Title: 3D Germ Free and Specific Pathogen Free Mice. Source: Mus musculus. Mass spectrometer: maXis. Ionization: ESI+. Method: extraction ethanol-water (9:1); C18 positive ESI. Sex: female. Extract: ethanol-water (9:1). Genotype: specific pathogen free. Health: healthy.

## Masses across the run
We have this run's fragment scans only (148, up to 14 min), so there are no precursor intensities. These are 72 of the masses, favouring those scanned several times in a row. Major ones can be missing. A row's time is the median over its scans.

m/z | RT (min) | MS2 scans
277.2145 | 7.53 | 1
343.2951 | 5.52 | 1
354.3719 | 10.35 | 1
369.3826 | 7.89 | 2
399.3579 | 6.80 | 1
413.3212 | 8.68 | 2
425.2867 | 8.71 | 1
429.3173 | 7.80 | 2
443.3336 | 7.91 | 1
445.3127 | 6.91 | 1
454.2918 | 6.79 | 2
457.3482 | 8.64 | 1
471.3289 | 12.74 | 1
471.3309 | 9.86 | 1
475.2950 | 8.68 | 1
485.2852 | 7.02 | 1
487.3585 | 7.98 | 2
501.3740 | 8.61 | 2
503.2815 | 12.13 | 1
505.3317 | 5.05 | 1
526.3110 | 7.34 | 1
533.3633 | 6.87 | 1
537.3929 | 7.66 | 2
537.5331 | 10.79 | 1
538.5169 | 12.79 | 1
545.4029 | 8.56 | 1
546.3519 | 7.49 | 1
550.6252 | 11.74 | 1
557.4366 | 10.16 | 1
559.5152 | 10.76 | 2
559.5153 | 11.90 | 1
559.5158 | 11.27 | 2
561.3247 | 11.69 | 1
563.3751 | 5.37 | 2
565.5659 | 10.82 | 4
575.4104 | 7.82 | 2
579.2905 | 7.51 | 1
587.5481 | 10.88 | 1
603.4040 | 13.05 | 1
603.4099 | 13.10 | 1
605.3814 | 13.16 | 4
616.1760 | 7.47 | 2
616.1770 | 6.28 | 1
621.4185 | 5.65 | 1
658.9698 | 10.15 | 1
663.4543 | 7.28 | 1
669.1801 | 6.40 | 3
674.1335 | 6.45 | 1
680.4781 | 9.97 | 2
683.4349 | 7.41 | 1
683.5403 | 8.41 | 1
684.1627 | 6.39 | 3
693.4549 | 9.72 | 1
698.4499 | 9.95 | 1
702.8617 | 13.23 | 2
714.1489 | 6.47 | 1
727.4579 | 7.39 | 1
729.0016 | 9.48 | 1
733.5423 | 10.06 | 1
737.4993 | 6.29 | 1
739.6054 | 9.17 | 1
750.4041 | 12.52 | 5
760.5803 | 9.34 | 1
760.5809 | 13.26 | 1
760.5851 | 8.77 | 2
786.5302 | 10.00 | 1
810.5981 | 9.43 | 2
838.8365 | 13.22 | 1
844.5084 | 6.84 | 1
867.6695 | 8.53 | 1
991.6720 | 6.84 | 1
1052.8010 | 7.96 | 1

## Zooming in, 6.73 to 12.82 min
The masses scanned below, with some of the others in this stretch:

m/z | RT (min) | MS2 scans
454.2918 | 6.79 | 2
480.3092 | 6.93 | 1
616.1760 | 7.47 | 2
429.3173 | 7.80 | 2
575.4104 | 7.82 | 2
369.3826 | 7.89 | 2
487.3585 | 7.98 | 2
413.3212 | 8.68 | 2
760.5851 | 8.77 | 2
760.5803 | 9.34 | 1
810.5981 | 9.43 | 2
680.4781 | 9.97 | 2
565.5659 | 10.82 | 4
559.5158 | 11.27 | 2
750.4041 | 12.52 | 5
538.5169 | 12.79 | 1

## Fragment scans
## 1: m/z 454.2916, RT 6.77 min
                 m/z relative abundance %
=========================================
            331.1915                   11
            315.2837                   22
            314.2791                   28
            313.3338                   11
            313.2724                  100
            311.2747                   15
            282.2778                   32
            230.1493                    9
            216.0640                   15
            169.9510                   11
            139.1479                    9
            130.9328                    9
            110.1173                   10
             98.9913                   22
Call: Lipid: LPE 16:0 (C21H44NO7P, [M+H]+).
Annotated peaks: 313.2724 C19H37O3+; 282.2778 C18H36NO+; 216.0640 C5H15NO6P+; 139.1479 C10H19+

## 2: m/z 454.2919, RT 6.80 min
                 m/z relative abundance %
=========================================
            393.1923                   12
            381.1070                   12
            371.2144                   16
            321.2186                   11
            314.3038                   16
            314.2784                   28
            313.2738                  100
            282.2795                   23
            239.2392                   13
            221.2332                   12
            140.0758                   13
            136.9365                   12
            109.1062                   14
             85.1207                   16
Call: Fragments are those of a lysophosphatidylethanolamine. Mass fits LPE 16:0, C21H44NO7P, as [M+H]+.
Annotated peaks: 321.2186 C16H34O4P+; 314.3038 C19H40NO2+; 313.2738 C19H37O3+; 282.2795 C18H36NO+

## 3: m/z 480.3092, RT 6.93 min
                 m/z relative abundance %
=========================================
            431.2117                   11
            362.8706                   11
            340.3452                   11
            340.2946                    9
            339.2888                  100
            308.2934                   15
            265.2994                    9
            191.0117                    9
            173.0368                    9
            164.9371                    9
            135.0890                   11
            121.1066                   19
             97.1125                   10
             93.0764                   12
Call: Level 3: LPE 18:1 | C23H46NO7P | [M+H]+.
Annotated peaks: 339.2888 C21H39O3+; 308.2934 C20H38NO+; 173.0368 C7H10O3P+

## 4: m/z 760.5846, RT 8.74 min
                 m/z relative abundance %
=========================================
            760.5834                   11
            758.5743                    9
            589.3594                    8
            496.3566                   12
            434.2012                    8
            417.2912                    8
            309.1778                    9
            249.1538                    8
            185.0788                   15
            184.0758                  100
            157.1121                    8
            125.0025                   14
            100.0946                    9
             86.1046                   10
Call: Lipid PC 34:1 (C42H82NO8P, [M+H]+); chains and positions are not fixed.
Annotated peaks: 760.5834 C42H83NO8P+ precursor; 184.0758 C12H10NO+

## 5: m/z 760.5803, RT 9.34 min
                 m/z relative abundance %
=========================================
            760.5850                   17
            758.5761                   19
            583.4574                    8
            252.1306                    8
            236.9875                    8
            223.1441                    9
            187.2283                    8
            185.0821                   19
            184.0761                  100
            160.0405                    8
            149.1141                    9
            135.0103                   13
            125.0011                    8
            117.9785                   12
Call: Lipid PC 34:1 (C42H82NO8P, [M+H]+); chains and positions are not fixed.
Annotated peaks: 760.5850 C42H83NO8P+ precursor; 184.0761 C12H10NO+

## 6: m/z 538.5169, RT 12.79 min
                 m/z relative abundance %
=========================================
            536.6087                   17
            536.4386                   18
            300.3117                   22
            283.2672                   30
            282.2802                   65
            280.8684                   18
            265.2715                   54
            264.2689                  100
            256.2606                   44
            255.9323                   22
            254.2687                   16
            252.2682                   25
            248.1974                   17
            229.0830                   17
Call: Lipid: Cer 18:1;O2/16:0 (C34H67NO3, [M+H]+).
Annotated peaks: 282.2802 C18H36NO+; 264.2689 C18H34N+; 252.2682 C17H34N+

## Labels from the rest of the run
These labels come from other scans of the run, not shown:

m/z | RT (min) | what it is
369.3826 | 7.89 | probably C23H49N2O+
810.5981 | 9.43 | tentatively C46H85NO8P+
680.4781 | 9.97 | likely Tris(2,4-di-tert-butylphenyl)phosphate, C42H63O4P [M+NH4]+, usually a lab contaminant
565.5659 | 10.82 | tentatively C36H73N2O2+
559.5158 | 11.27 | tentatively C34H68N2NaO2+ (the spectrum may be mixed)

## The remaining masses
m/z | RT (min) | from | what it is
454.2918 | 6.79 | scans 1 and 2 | LPE 16:0, C21H44NO7P [M+H]+
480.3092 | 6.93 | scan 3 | LPE 18:1, C23H46NO7P [M+H]+
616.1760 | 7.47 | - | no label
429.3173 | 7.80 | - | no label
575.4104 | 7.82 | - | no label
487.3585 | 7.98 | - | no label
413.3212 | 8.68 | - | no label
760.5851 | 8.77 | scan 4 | PC 34:1, C42H82NO8P [M+H]+
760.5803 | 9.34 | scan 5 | PC 34:1, C42H82NO8P [M+H]+
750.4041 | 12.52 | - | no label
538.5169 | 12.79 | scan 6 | Cer 18:1;O2/16:0, C34H67NO3 [M+H]+